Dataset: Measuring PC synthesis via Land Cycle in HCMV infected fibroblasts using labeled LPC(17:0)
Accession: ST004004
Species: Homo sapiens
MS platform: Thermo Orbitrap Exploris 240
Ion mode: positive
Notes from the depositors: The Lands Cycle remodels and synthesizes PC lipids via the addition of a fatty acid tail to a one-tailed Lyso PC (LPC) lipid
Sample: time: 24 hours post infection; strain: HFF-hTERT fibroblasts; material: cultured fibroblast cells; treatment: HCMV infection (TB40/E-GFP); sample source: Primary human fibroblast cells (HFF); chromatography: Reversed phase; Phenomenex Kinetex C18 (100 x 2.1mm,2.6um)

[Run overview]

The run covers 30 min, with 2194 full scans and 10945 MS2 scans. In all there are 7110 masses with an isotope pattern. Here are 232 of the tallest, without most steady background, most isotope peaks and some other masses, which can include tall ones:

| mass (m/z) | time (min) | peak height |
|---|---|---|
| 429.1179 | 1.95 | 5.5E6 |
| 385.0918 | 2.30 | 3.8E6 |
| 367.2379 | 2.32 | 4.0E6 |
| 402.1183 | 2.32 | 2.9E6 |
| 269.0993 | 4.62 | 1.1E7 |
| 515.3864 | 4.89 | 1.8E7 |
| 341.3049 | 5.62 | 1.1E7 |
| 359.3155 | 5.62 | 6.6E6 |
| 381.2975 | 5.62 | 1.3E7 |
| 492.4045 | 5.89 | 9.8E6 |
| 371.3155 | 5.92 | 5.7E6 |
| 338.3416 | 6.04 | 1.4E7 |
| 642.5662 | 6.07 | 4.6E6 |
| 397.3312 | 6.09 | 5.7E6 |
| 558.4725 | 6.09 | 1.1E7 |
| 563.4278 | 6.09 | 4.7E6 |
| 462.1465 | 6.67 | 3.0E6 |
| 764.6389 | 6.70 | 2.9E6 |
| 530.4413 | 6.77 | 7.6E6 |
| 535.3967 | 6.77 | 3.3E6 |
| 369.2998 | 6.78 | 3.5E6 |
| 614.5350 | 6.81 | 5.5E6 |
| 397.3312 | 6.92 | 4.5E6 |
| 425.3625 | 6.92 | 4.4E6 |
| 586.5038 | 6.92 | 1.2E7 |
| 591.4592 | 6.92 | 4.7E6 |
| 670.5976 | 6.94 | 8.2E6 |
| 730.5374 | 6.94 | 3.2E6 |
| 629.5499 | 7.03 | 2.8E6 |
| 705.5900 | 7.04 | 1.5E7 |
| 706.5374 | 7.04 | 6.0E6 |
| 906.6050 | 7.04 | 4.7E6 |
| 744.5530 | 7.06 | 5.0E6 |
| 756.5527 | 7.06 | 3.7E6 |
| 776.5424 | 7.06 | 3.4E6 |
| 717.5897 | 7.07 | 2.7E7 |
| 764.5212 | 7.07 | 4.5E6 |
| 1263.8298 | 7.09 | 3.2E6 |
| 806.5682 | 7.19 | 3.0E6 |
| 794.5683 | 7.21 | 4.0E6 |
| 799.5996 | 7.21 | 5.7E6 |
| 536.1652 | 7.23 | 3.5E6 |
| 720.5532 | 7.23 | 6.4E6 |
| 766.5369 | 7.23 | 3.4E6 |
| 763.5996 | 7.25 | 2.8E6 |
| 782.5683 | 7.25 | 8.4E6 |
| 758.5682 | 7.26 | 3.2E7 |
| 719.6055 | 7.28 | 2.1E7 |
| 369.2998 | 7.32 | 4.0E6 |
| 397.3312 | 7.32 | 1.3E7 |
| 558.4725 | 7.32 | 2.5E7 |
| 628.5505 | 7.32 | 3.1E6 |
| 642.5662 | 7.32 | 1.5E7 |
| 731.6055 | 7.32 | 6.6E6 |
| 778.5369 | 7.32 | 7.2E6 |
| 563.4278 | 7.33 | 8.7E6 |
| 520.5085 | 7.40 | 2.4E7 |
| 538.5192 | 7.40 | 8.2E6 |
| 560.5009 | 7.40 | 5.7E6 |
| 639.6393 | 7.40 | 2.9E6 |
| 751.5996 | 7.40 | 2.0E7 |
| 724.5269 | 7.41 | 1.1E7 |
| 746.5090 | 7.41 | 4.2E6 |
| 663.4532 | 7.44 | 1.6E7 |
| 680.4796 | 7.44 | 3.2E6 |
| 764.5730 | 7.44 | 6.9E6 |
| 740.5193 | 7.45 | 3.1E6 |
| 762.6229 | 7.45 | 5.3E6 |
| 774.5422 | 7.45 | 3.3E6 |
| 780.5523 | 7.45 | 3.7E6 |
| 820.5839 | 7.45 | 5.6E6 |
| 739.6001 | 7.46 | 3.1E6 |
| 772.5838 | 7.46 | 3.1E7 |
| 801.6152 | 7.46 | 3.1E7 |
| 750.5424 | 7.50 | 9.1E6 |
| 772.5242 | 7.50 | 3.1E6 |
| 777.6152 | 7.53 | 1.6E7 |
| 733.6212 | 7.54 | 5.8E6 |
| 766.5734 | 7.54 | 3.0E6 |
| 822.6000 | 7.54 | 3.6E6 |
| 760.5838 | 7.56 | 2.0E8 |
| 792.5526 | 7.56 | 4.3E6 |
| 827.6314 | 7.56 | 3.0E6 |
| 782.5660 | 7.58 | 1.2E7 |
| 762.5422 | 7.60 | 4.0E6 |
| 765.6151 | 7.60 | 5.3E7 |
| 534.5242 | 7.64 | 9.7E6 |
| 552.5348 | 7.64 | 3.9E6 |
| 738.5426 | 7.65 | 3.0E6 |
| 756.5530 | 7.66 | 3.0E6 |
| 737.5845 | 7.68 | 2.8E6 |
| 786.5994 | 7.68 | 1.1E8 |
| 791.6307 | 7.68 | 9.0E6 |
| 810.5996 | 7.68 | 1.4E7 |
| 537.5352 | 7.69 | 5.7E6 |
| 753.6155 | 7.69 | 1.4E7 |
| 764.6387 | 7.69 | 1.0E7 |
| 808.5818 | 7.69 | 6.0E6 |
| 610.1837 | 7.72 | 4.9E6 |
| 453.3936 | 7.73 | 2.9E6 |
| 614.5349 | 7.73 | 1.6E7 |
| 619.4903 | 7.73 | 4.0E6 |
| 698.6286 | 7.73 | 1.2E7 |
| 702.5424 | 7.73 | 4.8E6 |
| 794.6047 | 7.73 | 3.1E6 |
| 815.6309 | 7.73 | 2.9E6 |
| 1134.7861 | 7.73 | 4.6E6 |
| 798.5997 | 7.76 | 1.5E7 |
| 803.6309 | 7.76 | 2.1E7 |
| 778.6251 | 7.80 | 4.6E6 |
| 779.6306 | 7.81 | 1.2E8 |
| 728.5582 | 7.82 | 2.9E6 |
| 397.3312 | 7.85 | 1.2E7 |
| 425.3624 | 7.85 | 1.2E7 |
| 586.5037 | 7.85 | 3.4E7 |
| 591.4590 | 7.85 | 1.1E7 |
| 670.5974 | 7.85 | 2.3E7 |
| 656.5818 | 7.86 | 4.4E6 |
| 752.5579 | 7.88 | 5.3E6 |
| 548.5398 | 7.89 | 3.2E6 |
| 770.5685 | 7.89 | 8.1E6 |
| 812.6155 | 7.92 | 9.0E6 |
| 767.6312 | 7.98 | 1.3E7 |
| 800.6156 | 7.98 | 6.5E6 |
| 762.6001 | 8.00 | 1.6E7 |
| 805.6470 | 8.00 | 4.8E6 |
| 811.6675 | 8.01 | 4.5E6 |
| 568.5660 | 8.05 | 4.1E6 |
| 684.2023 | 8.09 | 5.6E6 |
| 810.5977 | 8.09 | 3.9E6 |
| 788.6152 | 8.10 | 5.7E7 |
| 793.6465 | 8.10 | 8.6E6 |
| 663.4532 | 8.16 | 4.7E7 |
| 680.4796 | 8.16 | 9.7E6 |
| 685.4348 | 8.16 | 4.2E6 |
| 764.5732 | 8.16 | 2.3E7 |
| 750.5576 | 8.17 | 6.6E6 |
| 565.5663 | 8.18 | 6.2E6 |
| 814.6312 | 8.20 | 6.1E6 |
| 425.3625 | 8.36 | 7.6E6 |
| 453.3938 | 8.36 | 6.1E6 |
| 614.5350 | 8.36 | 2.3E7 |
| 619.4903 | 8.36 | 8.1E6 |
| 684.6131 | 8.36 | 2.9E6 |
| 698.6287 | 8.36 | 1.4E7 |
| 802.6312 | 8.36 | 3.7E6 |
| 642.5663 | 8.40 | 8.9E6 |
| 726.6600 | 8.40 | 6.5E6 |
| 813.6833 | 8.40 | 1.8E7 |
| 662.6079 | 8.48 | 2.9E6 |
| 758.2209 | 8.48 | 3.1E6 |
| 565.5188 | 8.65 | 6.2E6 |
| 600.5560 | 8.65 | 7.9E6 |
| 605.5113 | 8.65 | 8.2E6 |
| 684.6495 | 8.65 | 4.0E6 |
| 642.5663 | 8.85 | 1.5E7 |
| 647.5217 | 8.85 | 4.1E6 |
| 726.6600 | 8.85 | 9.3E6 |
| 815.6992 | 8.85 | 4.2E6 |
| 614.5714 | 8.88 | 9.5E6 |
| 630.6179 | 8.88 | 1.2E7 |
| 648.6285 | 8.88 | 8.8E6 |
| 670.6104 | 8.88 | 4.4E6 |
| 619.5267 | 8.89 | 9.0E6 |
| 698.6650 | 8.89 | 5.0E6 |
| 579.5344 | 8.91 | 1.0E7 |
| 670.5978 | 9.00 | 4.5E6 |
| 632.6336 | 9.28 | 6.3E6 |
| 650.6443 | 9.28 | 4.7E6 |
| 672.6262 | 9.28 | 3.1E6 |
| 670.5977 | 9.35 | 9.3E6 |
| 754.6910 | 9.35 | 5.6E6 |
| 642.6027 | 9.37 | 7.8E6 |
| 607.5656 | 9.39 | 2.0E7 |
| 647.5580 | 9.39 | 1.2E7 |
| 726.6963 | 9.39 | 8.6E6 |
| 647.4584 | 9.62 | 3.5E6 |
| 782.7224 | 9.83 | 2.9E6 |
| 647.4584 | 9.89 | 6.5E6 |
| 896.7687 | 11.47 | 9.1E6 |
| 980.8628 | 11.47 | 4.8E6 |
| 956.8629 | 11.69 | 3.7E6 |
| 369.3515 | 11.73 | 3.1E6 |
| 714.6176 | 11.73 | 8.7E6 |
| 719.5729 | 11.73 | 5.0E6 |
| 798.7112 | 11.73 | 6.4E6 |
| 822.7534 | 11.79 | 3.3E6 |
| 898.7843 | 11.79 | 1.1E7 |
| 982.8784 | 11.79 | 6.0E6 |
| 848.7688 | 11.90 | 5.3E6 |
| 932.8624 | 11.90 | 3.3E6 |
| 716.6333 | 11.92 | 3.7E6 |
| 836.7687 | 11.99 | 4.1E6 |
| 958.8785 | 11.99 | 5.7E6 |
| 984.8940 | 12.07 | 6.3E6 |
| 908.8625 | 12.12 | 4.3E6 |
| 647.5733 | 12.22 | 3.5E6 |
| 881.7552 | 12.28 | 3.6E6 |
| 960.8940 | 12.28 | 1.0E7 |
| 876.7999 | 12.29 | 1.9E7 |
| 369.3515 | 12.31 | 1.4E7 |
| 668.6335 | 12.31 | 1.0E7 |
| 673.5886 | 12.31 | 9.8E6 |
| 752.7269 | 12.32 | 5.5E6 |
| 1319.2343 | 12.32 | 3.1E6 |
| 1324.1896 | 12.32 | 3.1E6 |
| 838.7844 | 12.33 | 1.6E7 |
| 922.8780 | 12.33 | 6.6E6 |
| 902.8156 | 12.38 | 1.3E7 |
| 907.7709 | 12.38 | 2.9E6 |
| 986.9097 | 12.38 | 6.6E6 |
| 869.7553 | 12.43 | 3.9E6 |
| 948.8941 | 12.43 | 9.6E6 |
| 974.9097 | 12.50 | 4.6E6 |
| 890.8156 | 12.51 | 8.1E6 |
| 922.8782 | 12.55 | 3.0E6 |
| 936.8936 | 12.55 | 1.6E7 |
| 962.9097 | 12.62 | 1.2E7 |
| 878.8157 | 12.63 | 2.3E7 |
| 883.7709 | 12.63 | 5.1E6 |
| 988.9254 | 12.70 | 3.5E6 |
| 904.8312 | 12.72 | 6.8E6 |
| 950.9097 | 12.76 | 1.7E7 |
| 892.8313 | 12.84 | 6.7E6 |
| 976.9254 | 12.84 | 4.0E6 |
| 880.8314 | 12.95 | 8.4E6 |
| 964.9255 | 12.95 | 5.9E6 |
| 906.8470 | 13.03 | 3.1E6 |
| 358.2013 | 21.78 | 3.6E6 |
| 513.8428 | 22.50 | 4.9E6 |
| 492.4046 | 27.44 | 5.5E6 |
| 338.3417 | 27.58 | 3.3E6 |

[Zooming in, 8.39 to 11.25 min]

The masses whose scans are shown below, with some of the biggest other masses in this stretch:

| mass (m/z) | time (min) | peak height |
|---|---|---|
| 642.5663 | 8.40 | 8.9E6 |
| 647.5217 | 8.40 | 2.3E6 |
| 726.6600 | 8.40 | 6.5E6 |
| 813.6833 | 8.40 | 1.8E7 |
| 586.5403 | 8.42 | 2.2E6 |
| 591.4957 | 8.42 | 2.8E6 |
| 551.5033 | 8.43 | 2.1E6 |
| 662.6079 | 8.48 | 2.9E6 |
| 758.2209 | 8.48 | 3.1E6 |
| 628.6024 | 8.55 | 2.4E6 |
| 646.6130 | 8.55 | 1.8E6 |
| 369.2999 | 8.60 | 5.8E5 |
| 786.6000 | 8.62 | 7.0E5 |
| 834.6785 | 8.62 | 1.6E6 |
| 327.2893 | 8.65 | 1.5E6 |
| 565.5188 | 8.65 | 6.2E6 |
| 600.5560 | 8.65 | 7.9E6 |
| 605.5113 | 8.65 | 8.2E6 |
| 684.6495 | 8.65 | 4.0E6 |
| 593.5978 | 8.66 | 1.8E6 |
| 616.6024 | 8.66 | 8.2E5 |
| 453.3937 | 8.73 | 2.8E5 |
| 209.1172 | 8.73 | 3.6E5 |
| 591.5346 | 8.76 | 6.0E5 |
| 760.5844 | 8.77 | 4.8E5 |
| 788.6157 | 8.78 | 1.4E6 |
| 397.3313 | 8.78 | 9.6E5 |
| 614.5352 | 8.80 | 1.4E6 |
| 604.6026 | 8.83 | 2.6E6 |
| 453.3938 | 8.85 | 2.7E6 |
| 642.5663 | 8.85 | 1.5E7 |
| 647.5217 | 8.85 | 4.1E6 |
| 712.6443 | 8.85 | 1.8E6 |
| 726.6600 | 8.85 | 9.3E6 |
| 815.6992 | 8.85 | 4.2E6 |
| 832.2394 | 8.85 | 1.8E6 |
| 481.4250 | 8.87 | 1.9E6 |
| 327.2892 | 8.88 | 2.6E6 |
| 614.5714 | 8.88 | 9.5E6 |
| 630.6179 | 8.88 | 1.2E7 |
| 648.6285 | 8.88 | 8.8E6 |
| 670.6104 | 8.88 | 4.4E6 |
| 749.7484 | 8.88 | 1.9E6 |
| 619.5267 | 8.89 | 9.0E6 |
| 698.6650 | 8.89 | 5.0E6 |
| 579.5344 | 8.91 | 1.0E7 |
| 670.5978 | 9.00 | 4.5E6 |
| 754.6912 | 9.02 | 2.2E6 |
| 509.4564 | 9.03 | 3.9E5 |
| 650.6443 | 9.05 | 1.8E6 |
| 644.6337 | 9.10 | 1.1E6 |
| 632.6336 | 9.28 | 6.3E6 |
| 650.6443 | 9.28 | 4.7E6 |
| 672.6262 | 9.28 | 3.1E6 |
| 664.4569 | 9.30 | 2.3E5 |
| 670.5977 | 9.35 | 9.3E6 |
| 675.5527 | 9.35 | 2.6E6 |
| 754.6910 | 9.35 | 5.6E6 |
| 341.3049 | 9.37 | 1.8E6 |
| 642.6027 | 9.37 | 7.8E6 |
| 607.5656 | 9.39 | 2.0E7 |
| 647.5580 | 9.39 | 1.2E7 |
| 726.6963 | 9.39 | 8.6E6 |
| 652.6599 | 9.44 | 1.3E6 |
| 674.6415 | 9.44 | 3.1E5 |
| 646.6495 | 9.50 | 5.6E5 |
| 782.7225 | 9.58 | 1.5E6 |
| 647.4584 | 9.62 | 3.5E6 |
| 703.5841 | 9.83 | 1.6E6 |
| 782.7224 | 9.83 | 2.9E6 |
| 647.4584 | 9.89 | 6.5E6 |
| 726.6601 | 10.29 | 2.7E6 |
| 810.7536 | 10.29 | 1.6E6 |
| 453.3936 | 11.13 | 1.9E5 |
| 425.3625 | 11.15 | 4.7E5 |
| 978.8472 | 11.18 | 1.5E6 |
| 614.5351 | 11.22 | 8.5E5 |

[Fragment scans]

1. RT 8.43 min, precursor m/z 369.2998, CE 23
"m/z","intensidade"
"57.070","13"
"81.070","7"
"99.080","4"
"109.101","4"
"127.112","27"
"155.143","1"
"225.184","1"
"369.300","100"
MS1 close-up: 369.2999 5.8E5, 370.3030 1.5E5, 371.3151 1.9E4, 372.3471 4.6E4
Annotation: The ion is C22H41O4+. (p = 1.00).
Fragment ions: 57.070: C4H9+; 81.070: C6H9+; 99.080: C6H11O+; 109.101: C8H13+; 127.112: C8H15O+; 225.184: C14H25O2+; 369.300: precursor

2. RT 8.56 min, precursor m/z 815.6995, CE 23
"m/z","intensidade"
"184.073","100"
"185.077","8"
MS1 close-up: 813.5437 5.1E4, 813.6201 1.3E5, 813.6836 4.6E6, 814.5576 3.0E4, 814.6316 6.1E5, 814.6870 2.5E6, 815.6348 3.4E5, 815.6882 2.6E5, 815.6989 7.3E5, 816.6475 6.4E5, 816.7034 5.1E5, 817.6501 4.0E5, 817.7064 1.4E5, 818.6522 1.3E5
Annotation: Lipid SM 42:1;O2 (C47H95N2O6P, [M+H]+); chains and positions are not fixed. (p = 0.92).
Fragment ions: 184.073: C5H15NO4P+

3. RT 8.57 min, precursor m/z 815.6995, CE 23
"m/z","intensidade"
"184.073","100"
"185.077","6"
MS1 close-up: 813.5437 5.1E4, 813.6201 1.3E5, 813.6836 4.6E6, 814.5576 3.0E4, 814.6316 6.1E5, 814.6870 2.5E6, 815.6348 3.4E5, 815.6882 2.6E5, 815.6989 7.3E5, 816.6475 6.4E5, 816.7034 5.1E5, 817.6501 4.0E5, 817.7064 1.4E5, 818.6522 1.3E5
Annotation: Lipid SM 42:1;O2 (C47H95N2O6P, [M+H]+); chains and positions are not fixed. (p = 0.92).
Fragment ions: 184.073: C5H15NO4P+

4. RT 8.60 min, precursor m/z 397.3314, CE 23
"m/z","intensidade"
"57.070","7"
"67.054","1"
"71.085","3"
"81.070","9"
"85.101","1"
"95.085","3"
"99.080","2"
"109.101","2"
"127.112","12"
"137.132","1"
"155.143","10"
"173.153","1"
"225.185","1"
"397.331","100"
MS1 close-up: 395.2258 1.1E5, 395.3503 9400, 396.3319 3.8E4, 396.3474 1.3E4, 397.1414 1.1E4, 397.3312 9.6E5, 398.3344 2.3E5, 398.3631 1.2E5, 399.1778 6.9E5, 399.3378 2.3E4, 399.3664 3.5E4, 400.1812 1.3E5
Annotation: The ion is C24H45O4+. (p = 0.99). Class: Fatty Acyls.
Fragment ions: 57.070: C4H9+; 67.054: C5H7+; 71.085: C5H11+; 81.070: C6H9+; 85.101: C6H13+; 95.085: C7H11+; 99.080: C6H11O+; 109.101: C8H13+; 127.112: C8H15O+; 137.132: C10H17+; 155.143: C10H19O+; 173.153: C10H21O2+; 225.185: C14H25O2+; 397.331: precursor

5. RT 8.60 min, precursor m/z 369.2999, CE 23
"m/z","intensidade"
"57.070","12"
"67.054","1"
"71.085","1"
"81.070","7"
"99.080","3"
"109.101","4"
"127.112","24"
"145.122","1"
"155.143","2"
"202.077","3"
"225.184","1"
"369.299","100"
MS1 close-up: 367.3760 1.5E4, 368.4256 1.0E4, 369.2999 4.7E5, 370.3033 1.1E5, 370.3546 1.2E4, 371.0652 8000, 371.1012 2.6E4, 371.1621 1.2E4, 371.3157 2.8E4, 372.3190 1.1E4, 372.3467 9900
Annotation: The ion is C22H41O4+. (p = 1.00). Class: Fatty Acyls.
Fragment ions: 57.070: C4H9+; 67.054: C5H7+; 71.085: C5H11+; 81.070: C6H9+; 99.080: C6H11O+; 109.101: C8H13+; 127.112: C8H15O+; 155.143: C10H19O+; 225.184: C14H25O2+; 369.299: precursor

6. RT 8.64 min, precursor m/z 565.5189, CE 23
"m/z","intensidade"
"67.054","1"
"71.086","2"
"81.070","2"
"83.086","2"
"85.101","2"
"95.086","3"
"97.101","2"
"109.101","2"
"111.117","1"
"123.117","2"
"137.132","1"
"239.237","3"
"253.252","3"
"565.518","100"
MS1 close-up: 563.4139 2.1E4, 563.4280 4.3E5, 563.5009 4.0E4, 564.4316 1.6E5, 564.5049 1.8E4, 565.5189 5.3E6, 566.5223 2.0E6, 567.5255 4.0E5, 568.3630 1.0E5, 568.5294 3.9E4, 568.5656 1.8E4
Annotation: The ion is C36H69O4+. (p = 0.99).
Fragment ions: 67.054: C5H7+; 71.086: C5H11+; 81.070: C6H9+; 83.086: C6H11+; 85.101: C6H13+; 95.086: C7H11+; 97.101: C7H13+; 109.101: C8H13+; 111.117: C8H15+; 123.117: C9H15+; 137.132: C10H17+; 239.237: C16H31O+; 253.252: C17H33O+; 565.518: precursor

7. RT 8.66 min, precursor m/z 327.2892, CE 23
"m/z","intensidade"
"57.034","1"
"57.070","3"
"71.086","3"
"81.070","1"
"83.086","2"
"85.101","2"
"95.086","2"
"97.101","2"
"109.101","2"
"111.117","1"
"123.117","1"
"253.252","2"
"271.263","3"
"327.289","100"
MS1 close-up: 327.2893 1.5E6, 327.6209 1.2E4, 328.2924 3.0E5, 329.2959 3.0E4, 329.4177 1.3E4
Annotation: The ion is C20H39O3+. (p = 1.00).
Fragment ions: 57.034: C3H5O+; 57.070: C4H9+; 71.086: C5H11+; 81.070: C6H9+; 83.086: C6H11+; 85.101: C6H13+; 95.086: C7H11+; 97.101: C7H13+; 109.101: C8H13+; 111.117: C8H15+; 123.117: C9H15+; 253.252: C17H33O+ (C3H6O2 lost); 271.263: C17H35O2+ (C3H4O lost); 327.289: precursor

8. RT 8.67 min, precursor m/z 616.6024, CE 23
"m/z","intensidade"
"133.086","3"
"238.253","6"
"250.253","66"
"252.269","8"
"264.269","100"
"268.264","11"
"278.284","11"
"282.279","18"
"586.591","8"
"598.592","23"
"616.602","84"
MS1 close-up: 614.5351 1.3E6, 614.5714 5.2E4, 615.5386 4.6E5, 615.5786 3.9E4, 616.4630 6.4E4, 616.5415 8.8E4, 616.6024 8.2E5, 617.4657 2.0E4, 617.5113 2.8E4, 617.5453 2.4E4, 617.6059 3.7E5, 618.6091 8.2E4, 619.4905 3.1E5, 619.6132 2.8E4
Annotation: Lipid: Cer 41:2;O2 (C41H79NO3, [M+H-H2O]+).
Fragment ions: 238.253: C16H32N+; 250.253: C17H32N+; 252.269: C17H34N+; 264.269: C18H34N+; 268.264: C17H34NO+; 278.284: C19H36N+; 282.279: C18H36NO+; 586.591: C40H76NO+ (CH2O lost); 598.592: C41H76NO+ (H2O lost); 616.602: precursor

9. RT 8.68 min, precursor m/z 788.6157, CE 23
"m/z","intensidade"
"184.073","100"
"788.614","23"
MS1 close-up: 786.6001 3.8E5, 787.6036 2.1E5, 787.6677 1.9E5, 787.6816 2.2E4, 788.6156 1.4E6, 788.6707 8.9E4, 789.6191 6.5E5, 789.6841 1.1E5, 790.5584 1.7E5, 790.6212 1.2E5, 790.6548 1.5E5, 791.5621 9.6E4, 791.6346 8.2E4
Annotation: Lipid PC 36:1 (C44H86NO8P, [M+H]+); chains and positions are not fixed. (p = 0.92).
Fragment ions: 184.073: C5H15NO4P+; 788.614: precursor

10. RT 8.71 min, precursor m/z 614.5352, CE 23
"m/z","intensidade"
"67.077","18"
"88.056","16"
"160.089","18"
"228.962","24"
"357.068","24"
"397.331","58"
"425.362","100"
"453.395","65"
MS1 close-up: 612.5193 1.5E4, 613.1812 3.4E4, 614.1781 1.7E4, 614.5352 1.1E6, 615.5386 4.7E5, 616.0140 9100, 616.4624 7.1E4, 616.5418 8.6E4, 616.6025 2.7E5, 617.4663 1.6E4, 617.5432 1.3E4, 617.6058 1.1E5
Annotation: C36H72NO6+; most likely C36H68O6 as [M+NH4]+. No structure assigned. (p = 0.96).
Fragment ions: 397.331: C24H45O4+; 425.362: C26H49O4+; 453.395: C28H53O4+

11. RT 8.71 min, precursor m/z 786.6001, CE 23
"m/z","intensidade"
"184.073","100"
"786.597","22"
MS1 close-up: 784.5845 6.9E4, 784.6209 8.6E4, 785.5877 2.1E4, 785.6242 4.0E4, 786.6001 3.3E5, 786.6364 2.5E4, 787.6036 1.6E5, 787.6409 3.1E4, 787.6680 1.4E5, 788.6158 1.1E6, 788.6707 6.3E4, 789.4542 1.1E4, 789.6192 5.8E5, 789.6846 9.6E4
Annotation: The ion is C44H85NO8P+. (p = 1.00). Class: Glycerophospholipids.
Fragment ions: 184.073: C5H15NO4P+; 786.597: precursor

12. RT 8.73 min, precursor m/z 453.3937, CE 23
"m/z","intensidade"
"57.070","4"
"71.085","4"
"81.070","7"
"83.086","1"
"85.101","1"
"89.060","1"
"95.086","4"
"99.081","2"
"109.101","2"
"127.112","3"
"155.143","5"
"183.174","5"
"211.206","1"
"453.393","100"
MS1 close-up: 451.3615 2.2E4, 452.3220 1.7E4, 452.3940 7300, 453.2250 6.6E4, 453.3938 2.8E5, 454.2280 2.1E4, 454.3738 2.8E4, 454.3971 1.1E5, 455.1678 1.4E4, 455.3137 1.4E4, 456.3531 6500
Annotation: The ion is C28H53O4+. Possibly formed in the source. (p = 0.94).
Fragment ions: 57.070: C4H9+; 71.085: C5H11+; 81.070: C6H9+; 83.086: C6H11+; 85.101: C6H13+; 95.086: C7H11+; 99.081: C6H11O+; 109.101: C8H13+; 127.112: C8H15O+; 155.143: C10H19O+; 183.174: C12H23O+; 211.206: C14H27O+; 453.393: precursor

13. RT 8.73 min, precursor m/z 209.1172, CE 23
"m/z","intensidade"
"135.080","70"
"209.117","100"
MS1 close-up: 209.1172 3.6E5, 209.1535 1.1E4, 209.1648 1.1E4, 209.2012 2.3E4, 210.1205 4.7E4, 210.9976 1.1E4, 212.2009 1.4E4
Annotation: The ion is C12H17O3+. (p = 0.99).
Fragment ions: 135.080: C9H11O+ (C3H6O2 lost); 209.117: precursor

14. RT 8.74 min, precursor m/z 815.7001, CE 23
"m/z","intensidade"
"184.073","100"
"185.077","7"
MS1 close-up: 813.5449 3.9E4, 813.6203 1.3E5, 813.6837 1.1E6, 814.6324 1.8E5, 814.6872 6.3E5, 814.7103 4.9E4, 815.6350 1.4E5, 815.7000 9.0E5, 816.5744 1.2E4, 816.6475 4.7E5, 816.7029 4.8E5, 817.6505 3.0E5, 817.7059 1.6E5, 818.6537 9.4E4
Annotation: Lipid SM 42:1;O2 (C47H95N2O6P, [M+H]+); chains and positions are not fixed. (p = 0.97).
Fragment ions: 184.073: C5H15NO4P+

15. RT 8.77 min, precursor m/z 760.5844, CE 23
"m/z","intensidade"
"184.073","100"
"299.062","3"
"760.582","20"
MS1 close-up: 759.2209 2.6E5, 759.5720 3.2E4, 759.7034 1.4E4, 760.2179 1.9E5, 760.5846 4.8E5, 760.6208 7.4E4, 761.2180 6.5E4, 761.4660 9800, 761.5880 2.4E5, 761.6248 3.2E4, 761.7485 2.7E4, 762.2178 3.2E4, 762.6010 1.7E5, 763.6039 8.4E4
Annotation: [M+H]+ of PC 34:1, C42H82NO8P (rule-based lipid annotation).
Fragment ions: 184.073: C5H15NO4P+; 760.582: precursor

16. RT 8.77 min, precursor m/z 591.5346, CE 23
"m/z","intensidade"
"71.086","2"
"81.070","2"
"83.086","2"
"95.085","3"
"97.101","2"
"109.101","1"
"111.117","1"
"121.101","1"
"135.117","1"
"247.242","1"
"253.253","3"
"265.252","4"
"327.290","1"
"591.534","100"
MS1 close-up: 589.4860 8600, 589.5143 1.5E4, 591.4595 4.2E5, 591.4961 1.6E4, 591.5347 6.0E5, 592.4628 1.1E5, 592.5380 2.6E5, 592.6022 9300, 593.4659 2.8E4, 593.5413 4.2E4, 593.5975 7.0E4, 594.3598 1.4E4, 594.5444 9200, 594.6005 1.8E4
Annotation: C38H71O4+; most likely C38H72O5 as [M+H-H2O]+. No structure assigned. (p = 0.97). Class: Glycerolipids.
Fragment ions: 71.086: C5H11+; 81.070: C6H9+; 83.086: C6H11+; 95.085: C7H11+; 97.101: C7H13+; 109.101: C8H13+; 111.117: C8H15+; 121.101: C9H13+; 135.117: C10H15+; 247.242: C18H31+; 253.253: C17H33O+; 265.252: C18H33O+; 327.290: C20H39O3+; 591.534: precursor

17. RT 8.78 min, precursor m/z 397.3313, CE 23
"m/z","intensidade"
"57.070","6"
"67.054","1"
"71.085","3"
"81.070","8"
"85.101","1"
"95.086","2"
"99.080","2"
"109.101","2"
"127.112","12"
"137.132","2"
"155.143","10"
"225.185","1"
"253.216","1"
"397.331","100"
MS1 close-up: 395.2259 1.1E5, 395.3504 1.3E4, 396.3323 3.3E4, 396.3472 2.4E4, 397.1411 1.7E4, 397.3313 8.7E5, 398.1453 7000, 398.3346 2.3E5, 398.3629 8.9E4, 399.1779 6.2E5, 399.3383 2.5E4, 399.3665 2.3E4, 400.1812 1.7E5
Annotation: The ion is C24H45O4+. Possibly formed in the source. (p = 0.99).
Fragment ions: 57.070: C4H9+; 67.054: C5H7+; 71.085: C5H11+; 81.070: C6H9+; 85.101: C6H13+; 95.086: C7H11+; 99.080: C6H11O+; 109.101: C8H13+; 127.112: C8H15O+; 137.132: C10H17+; 155.143: C10H19O+; 225.185: C14H25O2+; 253.216: C16H29O2+; 397.331: precursor

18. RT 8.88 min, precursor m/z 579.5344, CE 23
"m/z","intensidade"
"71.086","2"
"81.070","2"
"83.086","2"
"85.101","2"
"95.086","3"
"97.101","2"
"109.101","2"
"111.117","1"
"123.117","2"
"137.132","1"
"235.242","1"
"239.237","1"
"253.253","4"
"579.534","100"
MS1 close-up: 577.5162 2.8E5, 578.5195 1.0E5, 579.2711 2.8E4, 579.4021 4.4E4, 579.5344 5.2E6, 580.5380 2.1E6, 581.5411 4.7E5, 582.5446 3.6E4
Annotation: Ion formula probably C37H71O4+. (p = 0.61).
Fragment ions: 71.086: C5H11+; 81.070: C6H9+; 83.086: C6H11+; 85.101: C6H13+; 95.086: C7H11+; 97.101: C7H13+; 109.101: C8H13+; 111.117: C8H15+; 123.117: C9H15+; 137.132: C10H17+; 235.242: C17H31+; 239.237: C16H31O+; 253.253: C17H33O+; 579.534: precursor

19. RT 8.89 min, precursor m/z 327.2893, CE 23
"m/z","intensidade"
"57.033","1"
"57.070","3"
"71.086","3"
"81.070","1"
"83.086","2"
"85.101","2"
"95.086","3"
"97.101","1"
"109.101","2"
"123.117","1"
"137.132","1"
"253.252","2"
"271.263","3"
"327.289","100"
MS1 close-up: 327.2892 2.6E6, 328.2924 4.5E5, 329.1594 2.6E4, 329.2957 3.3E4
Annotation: The ion is C20H39O3+. (p = 1.00).
Fragment ions: 57.033: C3H5O+; 57.070: C4H9+; 71.086: C5H11+; 81.070: C6H9+; 83.086: C6H11+; 85.101: C6H13+; 95.086: C7H11+; 97.101: C7H13+; 109.101: C8H13+; 123.117: C9H15+; 137.132: C10H17+; 253.252: C17H33O+ (C3H6O2 lost); 271.263: C17H35O2+ (C3H4O lost); 327.289: precursor

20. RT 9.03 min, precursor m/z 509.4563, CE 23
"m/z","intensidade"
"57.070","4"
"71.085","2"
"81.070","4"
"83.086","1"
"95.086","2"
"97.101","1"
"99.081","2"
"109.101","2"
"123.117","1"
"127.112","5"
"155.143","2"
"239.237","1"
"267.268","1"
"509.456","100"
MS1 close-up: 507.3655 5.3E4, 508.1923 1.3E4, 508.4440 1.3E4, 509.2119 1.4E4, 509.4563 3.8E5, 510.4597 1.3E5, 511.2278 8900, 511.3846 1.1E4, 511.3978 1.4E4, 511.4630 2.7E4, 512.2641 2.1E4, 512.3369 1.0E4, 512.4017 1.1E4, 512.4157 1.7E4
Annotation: Ion formula probably C32H61O4+.
Fragment ions: 57.070: C4H9+; 71.085: C5H11+; 81.070: C6H9+; 83.086: C6H11+; 95.086: C7H11+; 97.101: C7H13+; 99.081: C6H11O+; 109.101: C8H13+; 123.117: C9H15+; 127.112: C8H15O+; 155.143: C10H19O+; 239.237: C16H31O+; 267.268: C18H35O+; 509.456: precursor

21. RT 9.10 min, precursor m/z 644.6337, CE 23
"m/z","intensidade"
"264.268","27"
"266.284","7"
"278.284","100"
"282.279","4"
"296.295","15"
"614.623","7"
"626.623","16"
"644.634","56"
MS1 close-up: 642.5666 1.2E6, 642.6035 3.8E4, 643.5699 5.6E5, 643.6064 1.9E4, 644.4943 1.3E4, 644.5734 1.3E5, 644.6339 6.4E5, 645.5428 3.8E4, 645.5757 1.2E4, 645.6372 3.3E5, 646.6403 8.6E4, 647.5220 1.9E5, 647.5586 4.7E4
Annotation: The ion is C43H82NO2+. (p = 1.00).
Fragment ions: 264.268: C18H34N+; 266.284: C18H36N+; 278.284: C19H36N+; 282.279: C18H36NO+; 296.295: C19H38NO+; 614.623: C42H80NO+ (CH2O lost); 626.623: C43H80NO+ (H2O lost); 644.634: precursor

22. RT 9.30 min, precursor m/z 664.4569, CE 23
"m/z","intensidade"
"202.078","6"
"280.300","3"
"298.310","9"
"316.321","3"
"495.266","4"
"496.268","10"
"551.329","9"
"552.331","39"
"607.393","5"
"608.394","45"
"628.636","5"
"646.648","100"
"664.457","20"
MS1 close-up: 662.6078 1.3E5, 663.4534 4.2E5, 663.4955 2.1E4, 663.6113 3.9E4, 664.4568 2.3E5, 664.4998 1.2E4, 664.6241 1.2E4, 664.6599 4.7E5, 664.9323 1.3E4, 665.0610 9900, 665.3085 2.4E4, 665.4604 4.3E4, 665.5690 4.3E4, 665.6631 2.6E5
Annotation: The ion is C42H64O4P+. The selected precursor is its M+1 isotope peak. The spectrum may be mixed.

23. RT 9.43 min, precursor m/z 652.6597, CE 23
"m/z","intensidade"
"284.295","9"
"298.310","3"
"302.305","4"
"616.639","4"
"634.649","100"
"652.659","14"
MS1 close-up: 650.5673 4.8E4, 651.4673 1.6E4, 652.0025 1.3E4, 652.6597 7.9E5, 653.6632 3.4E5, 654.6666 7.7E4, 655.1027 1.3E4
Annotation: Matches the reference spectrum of Cer 42:0;O2: C42H85NO3, ion [M+H]+.
Fragment ions: 284.295: C18H38NO+; 302.305: C18H40NO2+; 616.639: C42H82NO+ (2 H2O lost); 634.649: C42H84NO2+ (H2O lost); 652.659: precursor

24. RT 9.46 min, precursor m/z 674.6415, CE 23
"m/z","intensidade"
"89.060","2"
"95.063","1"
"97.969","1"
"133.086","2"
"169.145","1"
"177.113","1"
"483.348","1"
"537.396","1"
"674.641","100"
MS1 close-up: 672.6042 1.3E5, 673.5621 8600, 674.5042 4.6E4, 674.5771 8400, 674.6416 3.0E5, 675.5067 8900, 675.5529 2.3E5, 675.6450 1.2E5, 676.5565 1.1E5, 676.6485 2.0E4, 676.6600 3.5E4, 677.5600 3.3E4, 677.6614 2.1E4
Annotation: Comes out with scan 23, and the two masses fit one molecule, C42H85NO3, as [M+H]+ there and [M+Na]+ here. Likely the lipid Cer 42:0;O2 (C42H85NO3, [M+Na]+). This ion alone may not settle the call. (p = 0.72)

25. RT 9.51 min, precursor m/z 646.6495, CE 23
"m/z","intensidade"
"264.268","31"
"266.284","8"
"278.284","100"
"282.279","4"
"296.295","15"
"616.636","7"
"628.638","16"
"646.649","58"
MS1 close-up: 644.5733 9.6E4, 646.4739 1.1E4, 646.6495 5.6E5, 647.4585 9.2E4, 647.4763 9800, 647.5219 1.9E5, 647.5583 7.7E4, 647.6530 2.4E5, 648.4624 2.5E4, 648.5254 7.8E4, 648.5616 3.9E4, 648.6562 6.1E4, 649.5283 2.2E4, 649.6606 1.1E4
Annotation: Level 3: Cer 43:1;O2 | C43H85NO3 | [M+H-H2O]+.
Fragment ions: 264.268: C18H34N+; 266.284: C18H36N+; 278.284: C19H36N+; 282.279: C18H36NO+; 296.295: C19H38NO+; 628.638: C43H82NO+ (H2O lost); 646.649: precursor

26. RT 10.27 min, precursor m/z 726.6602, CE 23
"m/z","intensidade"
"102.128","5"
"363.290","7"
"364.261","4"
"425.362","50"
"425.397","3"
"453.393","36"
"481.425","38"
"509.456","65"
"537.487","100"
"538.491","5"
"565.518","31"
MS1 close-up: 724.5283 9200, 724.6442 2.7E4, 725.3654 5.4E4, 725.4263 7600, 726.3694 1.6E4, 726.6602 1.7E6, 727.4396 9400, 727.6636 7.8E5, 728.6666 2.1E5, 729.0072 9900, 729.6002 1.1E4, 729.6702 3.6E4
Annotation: Ion formula probably C44H88NO6+.
Fragment ions: 363.290: C23H39O3+; 425.362: C26H49O4+; 453.393: C28H53O4+; 481.425: C30H57O4+; 509.456: C32H61O4+; 537.487: C34H65O4+; 565.518: C36H69O4+

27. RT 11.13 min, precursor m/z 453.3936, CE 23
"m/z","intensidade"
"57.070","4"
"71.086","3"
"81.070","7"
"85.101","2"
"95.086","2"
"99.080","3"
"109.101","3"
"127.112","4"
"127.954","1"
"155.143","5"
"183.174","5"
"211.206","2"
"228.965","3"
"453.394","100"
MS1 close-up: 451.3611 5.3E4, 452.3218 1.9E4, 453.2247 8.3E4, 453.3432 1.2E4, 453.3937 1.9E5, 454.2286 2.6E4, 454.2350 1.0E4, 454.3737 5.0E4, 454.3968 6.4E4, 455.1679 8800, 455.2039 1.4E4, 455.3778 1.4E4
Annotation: The ion is C28H53O4+. Possibly formed in the source. (p = 0.94).
Fragment ions: 57.070: C4H9+; 71.086: C5H11+; 81.070: C6H9+; 85.101: C6H13+; 95.086: C7H11+; 99.080: C6H11O+; 109.101: C8H13+; 127.112: C8H15O+; 155.143: C10H19O+; 183.174: C12H23O+; 211.206: C14H27O+; 453.394: precursor

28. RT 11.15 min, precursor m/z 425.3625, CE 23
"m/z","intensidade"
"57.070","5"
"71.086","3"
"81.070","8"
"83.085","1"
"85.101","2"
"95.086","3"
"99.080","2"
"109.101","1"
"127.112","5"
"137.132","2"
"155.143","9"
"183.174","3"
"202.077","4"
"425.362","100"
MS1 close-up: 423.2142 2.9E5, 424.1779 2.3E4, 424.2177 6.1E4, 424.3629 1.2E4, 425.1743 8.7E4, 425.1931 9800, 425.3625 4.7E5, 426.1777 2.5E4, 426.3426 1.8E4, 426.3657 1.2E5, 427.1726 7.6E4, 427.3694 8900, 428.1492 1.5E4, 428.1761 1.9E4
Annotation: The ion is C26H49O4+. Possibly formed in the source. (p = 1.00).
Fragment ions: 57.070: C4H9+; 71.086: C5H11+; 81.070: C6H9+; 83.085: C6H11+; 85.101: C6H13+; 95.086: C7H11+; 99.080: C6H11O+; 109.101: C8H13+; 127.112: C8H15O+; 137.132: C10H17+; 155.143: C10H19O+; 183.174: C12H23O+; 425.362: precursor

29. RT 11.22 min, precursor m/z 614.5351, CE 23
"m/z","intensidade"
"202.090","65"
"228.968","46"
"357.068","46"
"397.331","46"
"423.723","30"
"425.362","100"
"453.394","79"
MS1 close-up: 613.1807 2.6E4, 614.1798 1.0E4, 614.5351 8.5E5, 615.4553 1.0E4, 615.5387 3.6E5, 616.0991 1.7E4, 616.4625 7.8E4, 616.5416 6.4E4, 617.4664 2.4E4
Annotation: Ion formula probably C36H72NO6+.
Fragment ions: 397.331: C24H45O4+; 425.362: C26H49O4+; 453.394: C28H53O4+

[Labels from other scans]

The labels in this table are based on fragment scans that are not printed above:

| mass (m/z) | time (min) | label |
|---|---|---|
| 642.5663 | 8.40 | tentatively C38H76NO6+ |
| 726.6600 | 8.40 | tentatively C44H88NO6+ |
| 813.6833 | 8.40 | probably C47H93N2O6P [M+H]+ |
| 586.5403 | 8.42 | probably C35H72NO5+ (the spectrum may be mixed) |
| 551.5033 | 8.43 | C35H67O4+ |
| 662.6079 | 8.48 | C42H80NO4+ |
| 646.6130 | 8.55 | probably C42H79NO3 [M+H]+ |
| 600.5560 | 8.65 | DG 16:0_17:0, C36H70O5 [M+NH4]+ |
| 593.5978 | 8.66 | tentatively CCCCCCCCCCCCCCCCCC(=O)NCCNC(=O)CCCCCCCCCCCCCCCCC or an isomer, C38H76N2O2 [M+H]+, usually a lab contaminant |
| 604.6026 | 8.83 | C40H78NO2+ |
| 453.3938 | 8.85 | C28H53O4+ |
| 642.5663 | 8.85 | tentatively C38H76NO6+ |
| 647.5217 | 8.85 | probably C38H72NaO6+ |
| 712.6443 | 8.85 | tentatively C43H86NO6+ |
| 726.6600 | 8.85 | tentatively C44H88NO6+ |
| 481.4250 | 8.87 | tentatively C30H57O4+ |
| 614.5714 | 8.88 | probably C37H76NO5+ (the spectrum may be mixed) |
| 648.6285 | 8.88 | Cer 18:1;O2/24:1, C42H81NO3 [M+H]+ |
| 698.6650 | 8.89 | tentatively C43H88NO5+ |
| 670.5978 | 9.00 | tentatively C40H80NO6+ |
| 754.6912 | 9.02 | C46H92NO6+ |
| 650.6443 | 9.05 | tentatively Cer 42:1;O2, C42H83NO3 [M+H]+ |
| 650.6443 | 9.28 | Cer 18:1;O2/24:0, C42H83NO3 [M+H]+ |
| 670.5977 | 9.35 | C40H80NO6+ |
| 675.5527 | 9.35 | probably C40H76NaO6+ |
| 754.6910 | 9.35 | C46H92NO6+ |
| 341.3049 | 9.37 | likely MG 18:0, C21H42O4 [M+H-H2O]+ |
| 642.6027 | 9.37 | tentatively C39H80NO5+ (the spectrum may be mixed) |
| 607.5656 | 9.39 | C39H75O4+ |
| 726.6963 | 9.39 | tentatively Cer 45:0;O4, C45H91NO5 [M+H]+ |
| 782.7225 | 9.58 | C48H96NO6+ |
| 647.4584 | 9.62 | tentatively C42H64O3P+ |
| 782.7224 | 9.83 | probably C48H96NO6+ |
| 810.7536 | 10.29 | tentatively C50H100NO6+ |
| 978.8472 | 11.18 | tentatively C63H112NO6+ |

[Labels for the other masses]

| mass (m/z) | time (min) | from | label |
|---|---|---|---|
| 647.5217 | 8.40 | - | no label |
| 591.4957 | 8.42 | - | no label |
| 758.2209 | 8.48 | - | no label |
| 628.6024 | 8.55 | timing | probably [M+H-H2O]+ of the molecule that gives 646.6130 (C42H79NO3) |
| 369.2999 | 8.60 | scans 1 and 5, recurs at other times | C22H41O4+ (perhaps background, or a peak's tail) |
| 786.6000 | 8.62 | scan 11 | C44H85NO8P+ |
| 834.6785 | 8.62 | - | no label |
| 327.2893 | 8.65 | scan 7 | C20H39O3+ |
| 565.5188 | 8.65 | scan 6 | C36H69O4+ |
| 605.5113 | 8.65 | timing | probably [M+Na]+ of the molecule that gives 600.5560 (DG 16:0_17:0) |
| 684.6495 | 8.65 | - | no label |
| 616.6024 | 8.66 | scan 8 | Cer 41:2;O2, C41H79NO3 [M+H-H2O]+ |
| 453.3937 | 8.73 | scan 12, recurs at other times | C28H53O4+ (perhaps background, or a peak's tail) |
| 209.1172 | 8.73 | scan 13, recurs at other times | C12H17O3+ (perhaps background, or a peak's tail) |
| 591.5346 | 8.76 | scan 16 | probably C38H72O5 [M+H-H2O]+ |
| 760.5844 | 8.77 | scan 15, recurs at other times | PC 34:1, C42H82NO8P [M+H]+ (perhaps background, or a peak's tail) |
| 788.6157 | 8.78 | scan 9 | PC 36:1, C44H86NO8P [M+H]+ |
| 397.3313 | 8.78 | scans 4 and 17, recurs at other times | C24H45O4+ (perhaps background, or a peak's tail) |
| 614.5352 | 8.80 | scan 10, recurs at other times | probably C36H68O6 [M+NH4]+ (perhaps background, or a peak's tail) |
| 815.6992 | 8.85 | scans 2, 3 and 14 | SM 42:1;O2, C47H95N2O6P [M+H]+ |
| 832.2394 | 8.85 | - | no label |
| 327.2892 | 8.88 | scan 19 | C20H39O3+ |
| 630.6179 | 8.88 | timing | probably [M+H-H2O]+ of the molecule that gives 648.6285 (Cer 18:1;O2/24:1) |
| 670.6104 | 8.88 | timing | probably [M+Na]+ of the molecule that gives 648.6285 (Cer 18:1;O2/24:1) |
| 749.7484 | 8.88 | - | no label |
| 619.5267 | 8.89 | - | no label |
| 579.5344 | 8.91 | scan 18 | tentatively C37H71O4+ |
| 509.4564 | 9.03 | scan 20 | tentatively C32H61O4+ |
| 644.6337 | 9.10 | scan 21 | C43H82NO2+ |
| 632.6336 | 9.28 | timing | probably [M+H-H2O]+ of the molecule that gives 650.6443 (Cer 18:1;O2/24:0) |
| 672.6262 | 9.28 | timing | probably [M+Na]+ of the molecule that gives 650.6443 (Cer 18:1;O2/24:0) |
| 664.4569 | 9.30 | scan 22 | perhaps an isotope peak of C42H64O4P+ |
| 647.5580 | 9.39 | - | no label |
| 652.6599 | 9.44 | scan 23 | putatively Cer 42:0;O2, C42H85NO3 [M+H]+ |
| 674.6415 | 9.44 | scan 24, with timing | probably [M+Na]+ of the molecule that gives 652.6599 (putatively Cer 42:0;O2) |
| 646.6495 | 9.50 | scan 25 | Cer 43:1;O2, C43H85NO3 [M+H-H2O]+ |
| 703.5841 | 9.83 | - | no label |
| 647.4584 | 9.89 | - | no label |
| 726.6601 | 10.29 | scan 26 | tentatively C44H88NO6+ |
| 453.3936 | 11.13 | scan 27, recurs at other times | C28H53O4+ (perhaps background, or a peak's tail) |
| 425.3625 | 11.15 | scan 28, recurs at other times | C26H49O4+ (perhaps background, or a peak's tail) |
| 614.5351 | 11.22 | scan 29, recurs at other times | tentatively C36H72NO6+ (perhaps background, or a peak's tail) |

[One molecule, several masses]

- At 8.55 min, 2 masses probably come from one molecule, C42H79NO3: 646.6130 [M+H]+ and 628.6024 [M+H-H2O]+.
- At 8.65 min, 2 masses probably come from one molecule, DG 16:0_17:0 (C36H70O5): 600.5560 [M+NH4]+ and 605.5113 [M+Na]+.
- At 8.88 min, 3 masses probably come from one molecule, Cer 18:1;O2/24:1 (C42H81NO3): 648.6285 [M+H]+, 670.6104 [M+Na]+ and 630.6179 [M+H-H2O]+.
- At 9.28 min, 3 masses probably come from one molecule, Cer 18:1;O2/24:0 (C42H83NO3): 650.6443 [M+H]+, 672.6262 [M+Na]+ and 632.6336 [M+H-H2O]+.
- At 9.44 min, 2 masses probably come from one molecule, putatively Cer 42:0;O2 (C42H85NO3): 652.6599 [M+H]+ and 674.6415 [M+Na]+.